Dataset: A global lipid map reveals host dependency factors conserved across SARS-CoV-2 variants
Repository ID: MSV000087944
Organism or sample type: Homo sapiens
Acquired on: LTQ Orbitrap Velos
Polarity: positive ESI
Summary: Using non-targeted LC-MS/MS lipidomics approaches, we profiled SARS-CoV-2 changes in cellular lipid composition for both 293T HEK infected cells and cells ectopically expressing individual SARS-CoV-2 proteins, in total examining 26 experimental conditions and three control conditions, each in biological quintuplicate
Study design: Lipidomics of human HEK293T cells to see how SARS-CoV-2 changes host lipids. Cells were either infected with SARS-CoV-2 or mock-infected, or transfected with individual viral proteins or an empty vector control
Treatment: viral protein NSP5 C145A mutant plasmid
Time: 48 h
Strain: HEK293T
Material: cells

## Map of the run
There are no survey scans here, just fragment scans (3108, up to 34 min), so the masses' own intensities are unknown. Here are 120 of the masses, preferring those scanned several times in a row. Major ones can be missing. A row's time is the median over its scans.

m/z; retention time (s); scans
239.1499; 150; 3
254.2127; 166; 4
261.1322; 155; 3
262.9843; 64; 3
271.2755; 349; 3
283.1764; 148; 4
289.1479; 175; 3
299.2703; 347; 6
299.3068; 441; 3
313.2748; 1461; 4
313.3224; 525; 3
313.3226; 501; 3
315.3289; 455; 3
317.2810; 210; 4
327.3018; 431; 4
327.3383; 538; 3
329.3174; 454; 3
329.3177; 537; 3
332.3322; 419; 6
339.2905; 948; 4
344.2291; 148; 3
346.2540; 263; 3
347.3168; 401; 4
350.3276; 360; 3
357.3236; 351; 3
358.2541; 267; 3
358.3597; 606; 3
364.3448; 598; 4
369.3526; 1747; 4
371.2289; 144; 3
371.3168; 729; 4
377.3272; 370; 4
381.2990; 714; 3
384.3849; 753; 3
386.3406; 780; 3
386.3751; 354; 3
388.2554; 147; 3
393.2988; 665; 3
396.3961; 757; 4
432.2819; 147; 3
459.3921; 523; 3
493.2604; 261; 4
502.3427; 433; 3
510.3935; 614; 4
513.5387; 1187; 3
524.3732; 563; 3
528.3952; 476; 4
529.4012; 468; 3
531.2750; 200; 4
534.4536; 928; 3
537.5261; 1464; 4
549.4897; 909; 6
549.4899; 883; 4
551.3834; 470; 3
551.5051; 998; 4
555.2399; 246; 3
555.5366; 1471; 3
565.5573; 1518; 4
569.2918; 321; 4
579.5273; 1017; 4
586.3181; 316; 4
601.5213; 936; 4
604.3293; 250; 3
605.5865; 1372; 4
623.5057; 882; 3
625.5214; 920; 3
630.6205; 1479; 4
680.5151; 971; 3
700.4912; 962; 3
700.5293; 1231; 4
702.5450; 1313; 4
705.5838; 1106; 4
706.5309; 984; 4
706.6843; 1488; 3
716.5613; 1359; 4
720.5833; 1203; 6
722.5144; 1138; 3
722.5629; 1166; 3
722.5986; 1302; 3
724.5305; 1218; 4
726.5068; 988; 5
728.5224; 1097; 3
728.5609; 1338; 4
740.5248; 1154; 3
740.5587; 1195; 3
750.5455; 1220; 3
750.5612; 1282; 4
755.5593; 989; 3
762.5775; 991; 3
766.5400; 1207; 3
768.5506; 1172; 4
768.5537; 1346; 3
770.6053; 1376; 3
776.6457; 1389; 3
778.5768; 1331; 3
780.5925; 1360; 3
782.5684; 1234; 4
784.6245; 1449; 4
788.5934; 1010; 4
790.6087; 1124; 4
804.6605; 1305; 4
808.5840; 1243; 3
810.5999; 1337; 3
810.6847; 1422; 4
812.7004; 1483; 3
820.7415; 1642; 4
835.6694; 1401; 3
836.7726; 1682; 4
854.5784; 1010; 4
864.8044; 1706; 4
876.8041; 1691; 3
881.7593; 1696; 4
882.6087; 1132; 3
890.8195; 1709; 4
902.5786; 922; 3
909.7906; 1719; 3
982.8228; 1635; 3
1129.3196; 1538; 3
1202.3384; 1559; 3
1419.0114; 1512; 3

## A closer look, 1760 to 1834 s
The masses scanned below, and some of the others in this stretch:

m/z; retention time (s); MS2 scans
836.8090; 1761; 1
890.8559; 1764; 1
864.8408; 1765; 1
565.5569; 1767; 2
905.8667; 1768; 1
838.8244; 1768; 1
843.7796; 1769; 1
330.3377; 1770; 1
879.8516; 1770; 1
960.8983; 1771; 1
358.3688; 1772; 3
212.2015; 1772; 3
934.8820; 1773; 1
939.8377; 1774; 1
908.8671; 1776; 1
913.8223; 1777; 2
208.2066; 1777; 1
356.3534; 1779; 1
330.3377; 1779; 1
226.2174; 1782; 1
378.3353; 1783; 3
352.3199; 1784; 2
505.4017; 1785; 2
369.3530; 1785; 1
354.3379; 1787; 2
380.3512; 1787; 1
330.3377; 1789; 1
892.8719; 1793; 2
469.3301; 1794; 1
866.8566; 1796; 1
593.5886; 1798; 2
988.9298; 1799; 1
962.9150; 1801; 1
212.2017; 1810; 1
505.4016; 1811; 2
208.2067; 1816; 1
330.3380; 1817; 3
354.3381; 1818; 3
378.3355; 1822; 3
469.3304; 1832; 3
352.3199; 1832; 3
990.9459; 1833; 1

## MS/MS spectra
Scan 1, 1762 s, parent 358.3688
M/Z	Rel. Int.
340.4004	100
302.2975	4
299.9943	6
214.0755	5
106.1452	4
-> Ion formula probably C22H48NO2+. A better scan would help confirm this. Much of the strong signal is not assigned to this ion.

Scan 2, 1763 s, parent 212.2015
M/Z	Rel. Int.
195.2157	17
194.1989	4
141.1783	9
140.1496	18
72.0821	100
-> Ion formula probably C13H26NO+.

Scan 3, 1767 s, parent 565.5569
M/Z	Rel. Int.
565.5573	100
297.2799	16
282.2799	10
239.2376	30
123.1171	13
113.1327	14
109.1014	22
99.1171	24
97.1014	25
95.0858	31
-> Tentative formulas, best first: C37H73O3+ 0.81. Top candidate: [M+H]+ of C37H72O3. If C37H73O3+: fragments: 297.2799 C19H37O2+, 239.2376 C16H31O+, 123.1171 C9H15+, 113.1327 C8H17+, 109.1014 C8H13+, 99.1171 C7H15+, 97.1014 C7H13+, 95.0858 C7H11+. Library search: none.

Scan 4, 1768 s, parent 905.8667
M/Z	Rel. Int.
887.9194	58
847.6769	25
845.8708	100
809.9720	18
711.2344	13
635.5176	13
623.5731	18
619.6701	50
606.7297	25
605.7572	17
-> Ion formula probably C57H113N2O5+. Another ion of the same compound would help confirm this.

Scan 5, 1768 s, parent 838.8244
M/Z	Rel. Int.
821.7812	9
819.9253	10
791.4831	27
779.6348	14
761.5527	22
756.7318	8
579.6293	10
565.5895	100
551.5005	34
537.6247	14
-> Ion formula probably C53H108NO5+.

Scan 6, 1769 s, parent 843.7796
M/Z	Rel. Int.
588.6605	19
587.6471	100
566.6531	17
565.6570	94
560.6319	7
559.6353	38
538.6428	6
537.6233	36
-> Ion formula probably C53H104NaO5+. Another ion of the same compound would help confirm this.

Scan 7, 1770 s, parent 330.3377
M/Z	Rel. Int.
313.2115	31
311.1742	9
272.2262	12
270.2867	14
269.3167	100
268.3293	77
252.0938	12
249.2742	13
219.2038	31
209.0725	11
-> Ion formula probably C20H44NO2+. Much of the strong signal is not assigned to this ion.

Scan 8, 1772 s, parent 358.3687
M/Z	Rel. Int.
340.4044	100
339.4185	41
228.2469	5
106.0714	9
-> Ion formula probably C22H48NO2+. Much of the strong signal is not assigned to this ion.

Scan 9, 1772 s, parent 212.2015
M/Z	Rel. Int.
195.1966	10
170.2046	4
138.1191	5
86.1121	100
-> Ion formula probably C13H26NO+. Much of the strong signal is not assigned to this ion.

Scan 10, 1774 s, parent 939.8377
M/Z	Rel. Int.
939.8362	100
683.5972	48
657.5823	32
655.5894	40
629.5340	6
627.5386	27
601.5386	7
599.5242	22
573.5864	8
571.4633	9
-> Ion formula probably C59H112NaO6+.
Annotated peaks:
  655.5894 = C40H79O6+
  683.5972 = C43H80NaO4+
  939.8362 = C59H112NaO6+ precursor

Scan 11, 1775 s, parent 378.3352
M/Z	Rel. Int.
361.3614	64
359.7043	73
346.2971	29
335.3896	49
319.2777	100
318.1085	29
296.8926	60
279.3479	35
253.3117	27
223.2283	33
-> Ion formula probably C22H45NNaO2+. Another ion of the same compound would help confirm this. Much of the strong signal is not assigned to this ion.

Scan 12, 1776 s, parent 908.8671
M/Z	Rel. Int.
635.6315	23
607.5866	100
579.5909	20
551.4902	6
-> Ion formula C57H114NO6+; adduct and structure open. A better scan would help confirm this.

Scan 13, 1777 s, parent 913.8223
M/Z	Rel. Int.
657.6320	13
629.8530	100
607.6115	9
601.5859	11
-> Ion formula C57H110NaO6+; adduct and structure open. A better scan would help confirm this. Much of the strong signal is not assigned to this ion.

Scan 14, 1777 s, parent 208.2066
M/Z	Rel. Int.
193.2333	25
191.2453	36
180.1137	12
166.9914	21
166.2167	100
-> Ion formula probably C14H26N+. Much of the strong signal is not assigned to this ion.

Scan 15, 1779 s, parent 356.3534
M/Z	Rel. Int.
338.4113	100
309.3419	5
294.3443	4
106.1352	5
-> Ion formula C22H46NO2+; adduct and structure open. Much of the strong signal is not assigned to this ion.

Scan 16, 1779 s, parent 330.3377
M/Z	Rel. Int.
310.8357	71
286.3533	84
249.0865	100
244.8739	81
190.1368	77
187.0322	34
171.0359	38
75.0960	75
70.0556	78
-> Ion C20H44NO2+, likely [M+NH4]+ of C20H40O2; structure open. Much of the strong signal is not assigned to this ion.

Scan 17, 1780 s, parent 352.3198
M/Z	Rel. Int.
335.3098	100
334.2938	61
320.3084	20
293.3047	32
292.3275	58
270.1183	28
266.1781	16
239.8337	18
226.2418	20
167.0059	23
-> Ion formula probably C20H43NNaO2+. Another ion of the same compound would help confirm this. Much of the strong signal is not assigned to this ion.

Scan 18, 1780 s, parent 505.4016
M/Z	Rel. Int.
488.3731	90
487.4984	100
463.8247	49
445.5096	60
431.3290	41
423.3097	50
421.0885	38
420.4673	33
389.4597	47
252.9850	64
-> Ion formula probably C30H53N2O4+. A better scan would help confirm this. Much of the strong signal is not assigned to this ion.

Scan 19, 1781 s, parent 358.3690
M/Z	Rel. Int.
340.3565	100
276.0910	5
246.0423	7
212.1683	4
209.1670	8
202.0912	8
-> Ion formula probably C22H48NO2+.

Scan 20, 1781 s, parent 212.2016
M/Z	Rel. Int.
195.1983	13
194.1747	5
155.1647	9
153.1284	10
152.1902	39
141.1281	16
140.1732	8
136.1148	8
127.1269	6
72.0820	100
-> Ion formula probably C13H26NO+.
Annotated peaks:
  72.0820 = C4H10N+
  141.1281 = C9H17O+ loss of C4H9N
  153.1284 = C10H17O+ loss of C3H9N

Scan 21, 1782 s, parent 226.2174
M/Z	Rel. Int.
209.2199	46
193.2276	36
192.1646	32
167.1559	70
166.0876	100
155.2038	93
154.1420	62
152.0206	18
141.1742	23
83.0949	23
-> Ion formula probably C14H28NO+. A better scan would help confirm this. Much of the strong signal is not assigned to this ion.

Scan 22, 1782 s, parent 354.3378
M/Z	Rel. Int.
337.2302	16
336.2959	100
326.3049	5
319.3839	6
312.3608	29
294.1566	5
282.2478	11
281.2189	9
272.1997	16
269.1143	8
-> Ion formula probably C22H44NO2+. Much of the strong signal is not assigned to this ion.

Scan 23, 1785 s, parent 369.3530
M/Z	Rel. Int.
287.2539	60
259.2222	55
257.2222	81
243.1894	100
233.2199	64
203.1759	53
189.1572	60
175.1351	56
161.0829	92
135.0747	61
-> Ion formula C27H45+; adduct and structure open. A better scan would help confirm this. Much of the strong signal is not assigned to this ion.

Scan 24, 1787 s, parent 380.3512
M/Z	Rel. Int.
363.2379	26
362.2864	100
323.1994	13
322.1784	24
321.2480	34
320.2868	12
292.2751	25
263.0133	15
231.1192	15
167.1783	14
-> Ion formula probably C22H47NNaO2+. Another ion of the same compound would help confirm this. Much of the strong signal is not assigned to this ion.

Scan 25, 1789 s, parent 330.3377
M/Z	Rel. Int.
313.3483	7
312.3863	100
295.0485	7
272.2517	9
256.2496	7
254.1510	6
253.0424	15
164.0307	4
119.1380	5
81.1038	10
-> Ion formula probably C20H44NO2+. Much of the strong signal is not assigned to this ion.

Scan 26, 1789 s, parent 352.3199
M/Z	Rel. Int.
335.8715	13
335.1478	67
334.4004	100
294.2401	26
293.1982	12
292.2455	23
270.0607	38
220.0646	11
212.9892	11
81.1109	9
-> Ion formula C20H43NNaO2+; adduct and structure open. Another ion of the same compound would help confirm this. Much of the strong signal is not assigned to this ion.

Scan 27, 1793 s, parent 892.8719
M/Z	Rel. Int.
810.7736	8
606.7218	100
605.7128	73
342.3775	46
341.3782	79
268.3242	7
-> Ion formula probably C57H114NO5+.

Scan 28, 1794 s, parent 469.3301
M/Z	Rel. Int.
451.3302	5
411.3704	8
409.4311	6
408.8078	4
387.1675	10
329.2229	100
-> Ion formula probably C28H46NaO4+. A better scan would help confirm this. Much of the strong signal is not assigned to this ion.

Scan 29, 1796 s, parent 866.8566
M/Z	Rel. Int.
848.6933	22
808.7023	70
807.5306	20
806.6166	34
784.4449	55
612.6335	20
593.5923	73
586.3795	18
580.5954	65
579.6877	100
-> Ion formula probably C55H112NO5+. A better scan would help confirm this.

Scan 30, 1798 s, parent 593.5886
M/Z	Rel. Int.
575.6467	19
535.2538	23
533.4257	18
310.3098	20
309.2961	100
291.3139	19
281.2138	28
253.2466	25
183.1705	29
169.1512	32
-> Ion formula probably C39H77O3+. A better scan would help confirm this. Much of the strong signal is not assigned to this ion.

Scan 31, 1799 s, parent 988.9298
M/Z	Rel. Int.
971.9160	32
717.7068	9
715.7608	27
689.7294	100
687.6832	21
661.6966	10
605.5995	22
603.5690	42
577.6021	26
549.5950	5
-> Ion formula probably C63H122NO6+.

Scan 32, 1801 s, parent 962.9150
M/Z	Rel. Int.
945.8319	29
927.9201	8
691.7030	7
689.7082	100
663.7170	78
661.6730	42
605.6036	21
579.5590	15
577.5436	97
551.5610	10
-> Ion formula probably C61H120NO6+.

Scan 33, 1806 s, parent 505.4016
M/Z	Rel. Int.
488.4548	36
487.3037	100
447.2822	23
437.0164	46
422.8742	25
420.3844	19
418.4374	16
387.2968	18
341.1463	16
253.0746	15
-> Ion formula probably C30H53N2O4+. A better scan would help confirm this. Much of the strong signal is not assigned to this ion.

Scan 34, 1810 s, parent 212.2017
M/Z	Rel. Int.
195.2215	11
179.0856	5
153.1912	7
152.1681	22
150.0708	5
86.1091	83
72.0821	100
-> Ion formula probably C13H26NO+. A better scan would help confirm this.

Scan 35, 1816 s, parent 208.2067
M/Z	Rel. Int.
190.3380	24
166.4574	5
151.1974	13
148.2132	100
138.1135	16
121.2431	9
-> Ion formula C14H26N+; adduct and structure open. A better scan would help confirm this. Much of the strong signal is not assigned to this ion.

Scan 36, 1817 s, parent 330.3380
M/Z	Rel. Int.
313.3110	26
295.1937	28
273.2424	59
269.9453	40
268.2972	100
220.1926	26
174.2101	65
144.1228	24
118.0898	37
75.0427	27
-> Ion formula probably C20H44NO2+. Much of the strong signal is not assigned to this ion.

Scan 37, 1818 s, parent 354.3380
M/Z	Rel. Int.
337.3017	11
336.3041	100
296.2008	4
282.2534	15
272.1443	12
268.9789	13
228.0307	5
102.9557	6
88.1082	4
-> Ion formula probably C22H44NO2+.

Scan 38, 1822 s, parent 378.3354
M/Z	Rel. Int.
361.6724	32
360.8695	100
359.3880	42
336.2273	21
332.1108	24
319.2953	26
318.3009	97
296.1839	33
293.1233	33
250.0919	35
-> Ion formula C22H45NNaO2+; adduct and structure open. Another ion of the same compound would help confirm this. Much of the strong signal is not assigned to this ion.

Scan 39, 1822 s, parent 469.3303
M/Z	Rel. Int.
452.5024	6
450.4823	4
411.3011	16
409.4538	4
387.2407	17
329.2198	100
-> Ion formula probably C28H46NaO4+. A better scan would help confirm this. Much of the strong signal is not assigned to this ion.

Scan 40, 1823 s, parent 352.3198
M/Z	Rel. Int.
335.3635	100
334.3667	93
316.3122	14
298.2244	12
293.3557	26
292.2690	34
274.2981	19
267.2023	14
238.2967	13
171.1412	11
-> Ion formula probably C20H43NNaO2+. Another ion of the same compound would help confirm this. Much of the strong signal is not assigned to this ion.

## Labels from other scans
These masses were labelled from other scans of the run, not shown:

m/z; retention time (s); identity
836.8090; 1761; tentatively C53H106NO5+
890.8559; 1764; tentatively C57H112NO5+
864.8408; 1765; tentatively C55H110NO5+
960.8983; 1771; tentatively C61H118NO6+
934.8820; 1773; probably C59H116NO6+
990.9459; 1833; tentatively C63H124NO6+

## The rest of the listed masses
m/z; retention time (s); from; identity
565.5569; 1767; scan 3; no label
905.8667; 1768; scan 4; tentatively C57H113N2O5+
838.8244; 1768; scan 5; tentatively C53H108NO5+
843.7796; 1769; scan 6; tentatively C53H104NaO5+
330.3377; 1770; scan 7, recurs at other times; tentatively C20H44NO2+ (the spectrum may be mixed) (perhaps background, or a peak's tail)
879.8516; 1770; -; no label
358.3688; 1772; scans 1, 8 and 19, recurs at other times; tentatively C22H48NO2+ (the spectrum may be mixed) (perhaps background, or a peak's tail)
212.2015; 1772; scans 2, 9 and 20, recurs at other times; tentatively C13H26NO+ (perhaps background, or a peak's tail)
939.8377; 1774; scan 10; tentatively C59H112NaO6+
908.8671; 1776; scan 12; probably C57H114NO6+
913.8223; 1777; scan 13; probably C57H110NaO6+ (the spectrum may be mixed)
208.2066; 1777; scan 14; tentatively C14H26N+ (the spectrum may be mixed)
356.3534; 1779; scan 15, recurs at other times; probably C22H46NO2+ (the spectrum may be mixed) (perhaps background, or a peak's tail)
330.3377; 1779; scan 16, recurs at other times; probably C20H40O2 [M+NH4]+ (the spectrum may be mixed) (perhaps background, or a peak's tail)
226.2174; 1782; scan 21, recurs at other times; tentatively C14H28NO+ (the spectrum may be mixed) (perhaps background, or a peak's tail)
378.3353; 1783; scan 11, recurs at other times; tentatively C22H45NNaO2+ (the spectrum may be mixed) (perhaps background, or a peak's tail)
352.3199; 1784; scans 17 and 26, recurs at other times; tentatively C20H43NNaO2+ (the spectrum may be mixed) (perhaps background, or a peak's tail)
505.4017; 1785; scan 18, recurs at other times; tentatively C30H53N2O4+ (the spectrum may be mixed) (perhaps background, or a peak's tail)
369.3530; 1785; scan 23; probably C27H45+ (the spectrum may be mixed)
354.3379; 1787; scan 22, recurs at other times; tentatively C22H44NO2+ (the spectrum may be mixed) (perhaps background, or a peak's tail)
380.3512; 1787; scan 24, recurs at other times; tentatively C22H47NNaO2+ (the spectrum may be mixed) (perhaps background, or a peak's tail)
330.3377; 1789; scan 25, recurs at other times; tentatively C20H44NO2+ (the spectrum may be mixed) (perhaps background, or a peak's tail)
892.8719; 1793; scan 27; tentatively C57H114NO5+
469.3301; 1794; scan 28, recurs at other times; tentatively C28H46NaO4+ (the spectrum may be mixed) (perhaps background, or a peak's tail)
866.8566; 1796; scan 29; tentatively C55H112NO5+
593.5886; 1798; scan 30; tentatively C39H77O3+ (the spectrum may be mixed)
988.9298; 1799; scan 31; tentatively C63H122NO6+
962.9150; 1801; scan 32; tentatively C61H120NO6+
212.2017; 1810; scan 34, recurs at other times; tentatively C13H26NO+ (perhaps background, or a peak's tail)
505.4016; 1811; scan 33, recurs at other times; tentatively C30H53N2O4+ (the spectrum may be mixed) (perhaps background, or a peak's tail)
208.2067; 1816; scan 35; probably C14H26N+ (the spectrum may be mixed)
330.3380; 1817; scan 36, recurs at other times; tentatively C20H44NO2+ (the spectrum may be mixed) (perhaps background, or a peak's tail)
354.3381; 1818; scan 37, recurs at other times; tentatively C22H44NO2+ (perhaps background, or a peak's tail)
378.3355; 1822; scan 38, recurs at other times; probably C22H45NNaO2+ (the spectrum may be mixed) (perhaps background, or a peak's tail)
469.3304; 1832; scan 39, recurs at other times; tentatively C28H46NaO4+ (the spectrum may be mixed) (perhaps background, or a peak's tail)
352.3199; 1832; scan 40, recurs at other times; tentatively C20H43NNaO2+ (the spectrum may be mixed) (perhaps background, or a peak's tail)